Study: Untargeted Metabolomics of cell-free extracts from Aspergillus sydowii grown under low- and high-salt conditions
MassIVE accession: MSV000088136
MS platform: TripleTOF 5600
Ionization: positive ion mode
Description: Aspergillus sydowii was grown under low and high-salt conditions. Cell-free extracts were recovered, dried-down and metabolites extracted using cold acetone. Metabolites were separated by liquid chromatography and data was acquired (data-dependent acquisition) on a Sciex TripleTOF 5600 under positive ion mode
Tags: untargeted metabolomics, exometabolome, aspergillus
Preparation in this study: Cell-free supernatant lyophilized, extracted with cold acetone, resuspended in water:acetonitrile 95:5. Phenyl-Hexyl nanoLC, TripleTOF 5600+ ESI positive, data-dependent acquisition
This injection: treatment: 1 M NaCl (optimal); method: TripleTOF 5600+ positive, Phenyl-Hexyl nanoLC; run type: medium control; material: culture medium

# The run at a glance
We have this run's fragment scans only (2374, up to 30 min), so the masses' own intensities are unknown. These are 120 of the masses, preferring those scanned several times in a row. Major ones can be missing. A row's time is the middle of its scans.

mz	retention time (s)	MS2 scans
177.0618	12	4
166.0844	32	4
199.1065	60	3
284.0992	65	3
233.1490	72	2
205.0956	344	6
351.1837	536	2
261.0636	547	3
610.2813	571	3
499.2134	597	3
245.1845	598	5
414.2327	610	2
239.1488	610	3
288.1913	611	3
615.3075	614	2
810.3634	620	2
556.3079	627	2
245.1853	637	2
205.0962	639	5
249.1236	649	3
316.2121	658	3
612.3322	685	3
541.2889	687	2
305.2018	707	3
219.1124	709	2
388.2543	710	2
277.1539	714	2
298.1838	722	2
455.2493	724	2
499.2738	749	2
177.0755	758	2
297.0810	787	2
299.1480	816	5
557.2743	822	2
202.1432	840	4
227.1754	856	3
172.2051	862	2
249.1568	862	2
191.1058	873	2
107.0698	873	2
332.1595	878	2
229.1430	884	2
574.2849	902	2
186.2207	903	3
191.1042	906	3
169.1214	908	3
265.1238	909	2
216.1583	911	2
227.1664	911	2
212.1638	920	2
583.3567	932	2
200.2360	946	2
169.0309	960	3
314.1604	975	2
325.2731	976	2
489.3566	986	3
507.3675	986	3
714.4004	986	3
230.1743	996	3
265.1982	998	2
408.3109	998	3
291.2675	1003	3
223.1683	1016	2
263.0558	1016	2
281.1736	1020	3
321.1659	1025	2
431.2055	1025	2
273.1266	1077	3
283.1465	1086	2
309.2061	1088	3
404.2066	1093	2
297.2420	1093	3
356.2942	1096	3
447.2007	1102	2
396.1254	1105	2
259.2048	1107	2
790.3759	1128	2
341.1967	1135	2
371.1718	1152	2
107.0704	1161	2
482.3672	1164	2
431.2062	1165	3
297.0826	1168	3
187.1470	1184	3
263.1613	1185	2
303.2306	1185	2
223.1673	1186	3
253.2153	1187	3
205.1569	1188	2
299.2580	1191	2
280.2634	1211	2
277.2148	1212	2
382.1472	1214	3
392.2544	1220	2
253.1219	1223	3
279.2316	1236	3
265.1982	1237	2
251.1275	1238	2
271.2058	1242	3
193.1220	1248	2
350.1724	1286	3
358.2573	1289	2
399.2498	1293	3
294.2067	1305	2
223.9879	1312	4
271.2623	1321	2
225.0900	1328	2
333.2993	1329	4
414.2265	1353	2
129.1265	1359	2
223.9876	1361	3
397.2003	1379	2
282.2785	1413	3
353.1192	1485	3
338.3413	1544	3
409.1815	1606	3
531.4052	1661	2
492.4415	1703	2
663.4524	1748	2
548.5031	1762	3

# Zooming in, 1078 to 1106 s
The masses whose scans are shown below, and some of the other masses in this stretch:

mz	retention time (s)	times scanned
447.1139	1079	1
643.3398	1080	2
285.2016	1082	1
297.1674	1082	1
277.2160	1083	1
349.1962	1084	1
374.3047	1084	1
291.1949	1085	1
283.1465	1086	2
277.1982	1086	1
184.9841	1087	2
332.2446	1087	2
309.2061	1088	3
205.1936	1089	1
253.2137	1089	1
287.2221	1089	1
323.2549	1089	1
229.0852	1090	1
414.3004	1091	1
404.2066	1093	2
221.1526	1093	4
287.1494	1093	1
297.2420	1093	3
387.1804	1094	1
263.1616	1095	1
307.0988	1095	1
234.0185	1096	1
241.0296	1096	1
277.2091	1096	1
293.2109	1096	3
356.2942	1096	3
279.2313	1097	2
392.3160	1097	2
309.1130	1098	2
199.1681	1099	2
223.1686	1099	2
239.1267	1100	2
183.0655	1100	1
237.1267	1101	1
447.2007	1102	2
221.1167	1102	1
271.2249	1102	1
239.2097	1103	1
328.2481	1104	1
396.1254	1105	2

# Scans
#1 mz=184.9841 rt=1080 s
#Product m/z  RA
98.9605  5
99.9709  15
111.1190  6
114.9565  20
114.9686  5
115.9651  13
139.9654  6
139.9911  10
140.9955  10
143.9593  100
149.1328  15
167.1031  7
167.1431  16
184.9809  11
Likely inorganic or metal-containing ion. Estimated probability 0.80.

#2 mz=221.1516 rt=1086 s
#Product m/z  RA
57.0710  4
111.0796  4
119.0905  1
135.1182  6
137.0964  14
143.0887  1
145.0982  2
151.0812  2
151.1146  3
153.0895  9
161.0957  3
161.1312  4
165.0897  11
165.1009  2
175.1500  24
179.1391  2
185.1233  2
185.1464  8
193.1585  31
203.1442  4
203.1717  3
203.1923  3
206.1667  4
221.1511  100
C14H21O2+; most likely C14H20O2 as [M+H]+. No structure assigned. Estimated probability 0.92.
Structure candidates for C14H20O2 [M+H]+, most likely first: 2,6-Di-tert-butyl-1,4-benzoquinone, CC(C)(C)C1=CC(=O)C=C(C(C)(C)C)C1=O, p=0.14; 3,5-Di-tert-butyl-o-benzoquinone, CC(C)(C)C1=CC(=O)C(=O)C(C(C)(C)C)=C1, p=0.11; CC(C)(C)C1=CC(=O)C(C(C)(C)C)=CC1=O, p=0.05; none of these, p=0.70
Fragment ions: 57.0710 = C4H9+; 111.0796 = C7H11O+; 135.1182 = C10H15+ (C4H6O2 lost); 137.0964 = C9H13O+ (C5H8O lost); 153.0895 = C9H13O2+ (C5H8 lost); 161.0957 = C11H13O+ (C3H8O lost); 161.1312 = C12H17+ (C2H4O2 lost); 165.0897 = C10H13O2+ (C4H8 lost); 175.1500 = C13H19+ (CH2O2 lost); 193.1585 = C13H21O+ (CO lost); 203.1442 = C14H19O+ (H2O lost); 221.1511 = precursor

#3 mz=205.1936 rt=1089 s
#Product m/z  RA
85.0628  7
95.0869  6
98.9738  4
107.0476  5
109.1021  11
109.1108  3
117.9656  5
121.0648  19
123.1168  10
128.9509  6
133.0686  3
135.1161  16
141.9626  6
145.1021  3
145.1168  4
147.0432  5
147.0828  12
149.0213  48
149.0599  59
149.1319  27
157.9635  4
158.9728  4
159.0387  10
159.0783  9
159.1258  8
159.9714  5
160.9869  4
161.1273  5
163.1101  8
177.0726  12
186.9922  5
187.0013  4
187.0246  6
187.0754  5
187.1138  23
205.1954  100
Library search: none. Formula: undetermined. Precursor loses C4H8 to 149.1319. Low-mass fragments fit 109.1021 C8H13+.

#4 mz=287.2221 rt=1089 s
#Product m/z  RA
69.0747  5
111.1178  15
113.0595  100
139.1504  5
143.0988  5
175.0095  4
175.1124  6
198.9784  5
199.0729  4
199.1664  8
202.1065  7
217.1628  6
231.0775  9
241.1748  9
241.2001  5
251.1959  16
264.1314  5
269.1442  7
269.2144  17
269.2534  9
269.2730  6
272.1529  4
Best ion formula, uncertain: C16H31O4+. Estimated probability 0.60.
Fragment ions: 111.1178 = C8H15+; 113.0595 = C6H9O2+; 269.2144 = C16H29O3+ (H2O lost)

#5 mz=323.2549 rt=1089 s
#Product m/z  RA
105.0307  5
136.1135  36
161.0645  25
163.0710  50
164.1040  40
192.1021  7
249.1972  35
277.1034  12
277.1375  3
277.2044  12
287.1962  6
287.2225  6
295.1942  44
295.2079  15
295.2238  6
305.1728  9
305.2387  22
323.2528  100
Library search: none. Formula: undetermined. Precursor loses C2H4 to 295.2238. Low-mass fragments fit 136.1135 C9H14N+.

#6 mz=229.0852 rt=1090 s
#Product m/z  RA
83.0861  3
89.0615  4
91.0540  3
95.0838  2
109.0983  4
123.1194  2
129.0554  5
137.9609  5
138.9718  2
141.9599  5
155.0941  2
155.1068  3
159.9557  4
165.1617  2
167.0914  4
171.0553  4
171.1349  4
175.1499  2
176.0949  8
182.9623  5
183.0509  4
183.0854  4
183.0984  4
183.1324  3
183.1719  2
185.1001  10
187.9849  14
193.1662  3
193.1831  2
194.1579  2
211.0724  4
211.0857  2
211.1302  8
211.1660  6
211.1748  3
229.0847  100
Best ion formula, uncertain: C14H13O3+.

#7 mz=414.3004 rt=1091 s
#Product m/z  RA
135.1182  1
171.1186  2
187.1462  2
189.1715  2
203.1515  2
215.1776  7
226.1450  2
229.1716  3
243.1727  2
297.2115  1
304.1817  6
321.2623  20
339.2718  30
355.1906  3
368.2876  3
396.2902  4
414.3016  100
C26H40NO3+; most likely C26H39NO3 as [M+H]+. No structure assigned. Estimated probability 0.83. Likely class: Steroids and steroid derivatives.
Structure candidates for C26H41NO4 [M+H-H2O]+, most likely first: CC(CCC(=O)NCC(=O)O)C1CCC2C3CC=C4CC(O)CCC4(C)C3CCC12C, p=0.18; CC(CCC(=O)NCC(=O)O)C1CCC2C3CCC4CC(=O)CCC4(C)C3CCC12C (in silico), p=0.04; none of these, p=0.78
Fragment ions: 135.1182 = C10H15+; 171.1186 = C13H15+; 187.1462 = C14H19+; 215.1776 = C16H23+; 226.1450 = C12H20NO3+; 243.1727 = C17H23O+; 339.2718 = C24H35O+ (C2H5NO2 lost); 396.2902 = C26H38NO2+ (H2O lost); 414.3016 = precursor

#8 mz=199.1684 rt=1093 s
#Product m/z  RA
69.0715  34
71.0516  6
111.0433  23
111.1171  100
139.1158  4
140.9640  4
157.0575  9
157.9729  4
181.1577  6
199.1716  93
The ion is C12H23O2+. Estimated probability 0.92.
Fragment ions: 69.0715 = C5H9+; 111.1171 = C8H15+ (C4H8O2 lost); 181.1577 = C12H21O+ (H2O lost); 199.1716 = precursor

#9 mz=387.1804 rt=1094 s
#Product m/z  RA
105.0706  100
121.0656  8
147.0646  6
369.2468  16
[M+H]+ of C22H26O6; best candidate, uncertain: Cc1ccc(C2OC3COC(c4ccc(C)cc4)OC3C(C(O)CO)O2)cc1. Estimated probability 0.60.
Structure candidates for C22H26O6 [M+H]+, most likely first: Cc1ccc(C2OC3COC(c4ccc(C)cc4)OC3C(C(O)CO)O2)cc1, p=0.60; none of these, p=0.40
Fragment ions: 105.0706 = C8H9+; 121.0656 = C8H9O+; 147.0646 = C6H11O4+

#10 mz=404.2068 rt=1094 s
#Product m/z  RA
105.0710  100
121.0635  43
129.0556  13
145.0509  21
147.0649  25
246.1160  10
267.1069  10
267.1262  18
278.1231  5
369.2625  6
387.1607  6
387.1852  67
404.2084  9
Comes out with scan 9, and together they fit one molecule, C22H26O6, as [M+H]+ there and [M+NH4]+ here. That would make the ion C22H30NO6+.
Structure candidates for C22H26O6 [M+NH4]+, most likely first: Cc1ccc(C2OC3COC(c4ccc(C)cc4)OC3C(C(O)CO)O2)cc1, p=0.47; Cc1cccc(C2OC3COC(c4cccc(C)c4)OC3C(C(O)CO)O2)c1, p=0.06; Cc1ccccc1C1OC2COC(c3ccccc3C)OC2C(C(O)CO)O1, p=0.05; Cc1ccc(C2OCC(C3OC(c4ccc(C)cc4)OC3C(O)CO)O2)cc1, p=0.04; none of these, p=0.38
Fragment ions: 105.0710 = C8H9+; 121.0635 = C8H9O+; 129.0556 = C6H9O3+; 145.0509 = C6H9O4+; 147.0649 = C6H11O4+; 404.2084 = precursor

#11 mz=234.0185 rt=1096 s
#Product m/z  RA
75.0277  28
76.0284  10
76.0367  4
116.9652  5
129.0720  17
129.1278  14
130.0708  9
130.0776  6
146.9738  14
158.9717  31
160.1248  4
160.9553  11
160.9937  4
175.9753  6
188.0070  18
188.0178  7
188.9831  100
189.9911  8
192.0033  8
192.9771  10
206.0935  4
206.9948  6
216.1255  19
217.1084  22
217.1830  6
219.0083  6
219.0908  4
Likely inorganic or metal-containing ion. This scan alone may not settle the call. Estimated probability 0.78.

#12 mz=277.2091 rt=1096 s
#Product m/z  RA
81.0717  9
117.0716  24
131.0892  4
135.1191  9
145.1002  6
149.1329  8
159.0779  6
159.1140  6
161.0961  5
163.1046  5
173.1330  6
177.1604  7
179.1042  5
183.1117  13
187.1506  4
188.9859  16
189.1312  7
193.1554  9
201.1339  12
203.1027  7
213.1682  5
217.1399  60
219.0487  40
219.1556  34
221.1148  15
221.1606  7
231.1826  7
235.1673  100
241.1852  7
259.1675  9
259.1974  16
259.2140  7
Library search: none. Formula: undetermined. Precursor loses H2O to 259.1974.

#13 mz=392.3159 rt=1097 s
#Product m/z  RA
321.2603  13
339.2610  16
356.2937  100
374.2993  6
C24H42NO3+; most likely C24H41NO3 as [M+H]+. No structure assigned. Estimated probability 0.92.
Structure candidates for C24H41NO3 [M+H]+, most likely first: CC(CCC(N)=O)C1CCC2C3CCC4CC(O)CCC4(C)C3CC(O)C12C, p=0.48; CC(CCC(N)=O)C1CCC2C3C(O)CC4CC(O)CCC4(C)C3CCC12C, p=0.08; none of these, p=0.44
Fragment ions: 321.2603 = C24H33+; 356.2937 = C24H38NO+ (2 H2O lost)

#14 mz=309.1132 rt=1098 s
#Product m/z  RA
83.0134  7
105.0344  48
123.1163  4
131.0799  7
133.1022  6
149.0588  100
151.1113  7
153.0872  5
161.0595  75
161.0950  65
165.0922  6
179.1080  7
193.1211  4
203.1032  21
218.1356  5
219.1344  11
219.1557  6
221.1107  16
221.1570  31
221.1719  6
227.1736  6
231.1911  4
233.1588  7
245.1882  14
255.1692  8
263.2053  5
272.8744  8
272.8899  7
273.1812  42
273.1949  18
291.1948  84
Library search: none. Formula: undetermined. Low-mass fragments fit 131.0799 C5H11N2O2+, 83.0134 C4H3O2+.

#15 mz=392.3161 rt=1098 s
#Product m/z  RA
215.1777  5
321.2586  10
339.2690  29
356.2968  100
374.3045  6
The ion is C24H42NO3+. Estimated probability 1.00. Likely class: Steroids and steroid derivatives.
Fragment ions: 215.1777 = C16H23+; 321.2586 = C24H33+; 339.2690 = C24H35O+ (2 H2O + NH3 lost); 356.2968 = C24H38NO+ (2 H2O lost); 374.3045 = C24H40NO2+ (H2O lost)

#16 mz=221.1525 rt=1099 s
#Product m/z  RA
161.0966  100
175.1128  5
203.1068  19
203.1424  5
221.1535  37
The ion is C14H21O2+. Estimated probability 0.96.
Fragment ions: 161.0966 = C11H13O+ (C3H8O lost); 175.1128 = C12H15O+ (C2H6O lost); 203.1424 = C14H19O+ (H2O lost); 221.1535 = precursor

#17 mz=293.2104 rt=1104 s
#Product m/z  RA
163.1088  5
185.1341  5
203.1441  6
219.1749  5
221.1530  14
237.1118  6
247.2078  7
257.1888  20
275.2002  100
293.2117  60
The ion is C18H29O3+. Estimated probability 0.99.
Fragment ions: 203.1441 = C14H19O+ (C4H10O2 lost); 219.1749 = C15H23O+ (C3H6O2 lost); 221.1530 = C14H21O2+ (C4H8O lost); 247.2078 = C17H27O+ (CH2O2 lost); 257.1888 = C18H25O+ (2 H2O lost); 275.2002 = C18H27O2+ (H2O lost); 293.2117 = precursor

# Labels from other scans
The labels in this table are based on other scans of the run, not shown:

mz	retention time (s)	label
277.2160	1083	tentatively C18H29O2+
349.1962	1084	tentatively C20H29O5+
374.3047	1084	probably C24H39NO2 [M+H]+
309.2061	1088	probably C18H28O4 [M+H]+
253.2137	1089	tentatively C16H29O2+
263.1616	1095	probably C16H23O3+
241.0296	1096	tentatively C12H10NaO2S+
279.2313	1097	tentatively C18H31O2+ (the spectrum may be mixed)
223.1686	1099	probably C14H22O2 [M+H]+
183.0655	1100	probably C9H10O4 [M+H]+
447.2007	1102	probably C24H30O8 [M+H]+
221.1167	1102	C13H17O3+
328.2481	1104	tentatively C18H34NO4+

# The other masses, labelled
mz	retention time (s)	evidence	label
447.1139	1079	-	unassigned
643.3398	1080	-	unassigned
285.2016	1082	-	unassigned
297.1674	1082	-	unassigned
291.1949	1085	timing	probably [M+H-H2O]+ of the molecule that gives 309.2061 (C18H28O4)
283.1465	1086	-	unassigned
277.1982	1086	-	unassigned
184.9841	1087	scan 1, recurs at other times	probably an inorganic or metal-containing ion (perhaps background, or a peak's tail)
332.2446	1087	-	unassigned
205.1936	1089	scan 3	unassigned
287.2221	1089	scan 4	tentatively C16H31O4+
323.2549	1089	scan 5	unassigned
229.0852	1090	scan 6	tentatively C14H13O3+
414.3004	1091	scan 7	probably C26H39NO3 [M+H]+
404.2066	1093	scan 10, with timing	probably [M+NH4]+ of the molecule that gives 387.1804 (C22H26O6)
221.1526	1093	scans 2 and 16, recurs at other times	probably C14H20O2 [M+H]+ (perhaps background, or a peak's tail)
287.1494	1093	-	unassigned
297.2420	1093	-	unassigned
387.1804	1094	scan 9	tentatively Cc1ccc(C2OC3COC(c4ccc(C)cc4)OC3C(C(O)CO)O2)cc1, C22H26O6 [M+H]+
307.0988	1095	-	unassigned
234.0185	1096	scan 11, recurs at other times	probably an inorganic or metal-containing ion (perhaps background, or a peak's tail)
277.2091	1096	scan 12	unassigned
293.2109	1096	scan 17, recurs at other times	C18H29O3+ (perhaps background, or a peak's tail)
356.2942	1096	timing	probably [M+H-2H2O]+ of the molecule that gives 392.3160 (C24H41NO3)
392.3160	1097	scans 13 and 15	probably C24H41NO3 [M+H]+
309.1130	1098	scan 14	unassigned
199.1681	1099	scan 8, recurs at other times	C12H23O2+ (perhaps background, or a peak's tail)
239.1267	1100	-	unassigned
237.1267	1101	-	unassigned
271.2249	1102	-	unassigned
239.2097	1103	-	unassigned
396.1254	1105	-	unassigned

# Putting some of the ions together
- At 1088 s, 2 masses probably come from one molecule, C18H28O4: 309.2061 [M+H]+ and 291.1949 [M+H-H2O]+.
- At 1094 s, 2 masses probably come from one molecule, tentatively Cc1ccc(C2OC3COC(c4ccc(C)cc4)OC3C(C(O)CO)O2)cc1 (C22H26O6): 387.1804 [M+H]+ and 404.2066 [M+NH4]+.
- At 1097 s, 2 masses probably come from one molecule, C24H41NO3: 392.3160 [M+H]+ and 356.2942 [M+H-2H2O]+.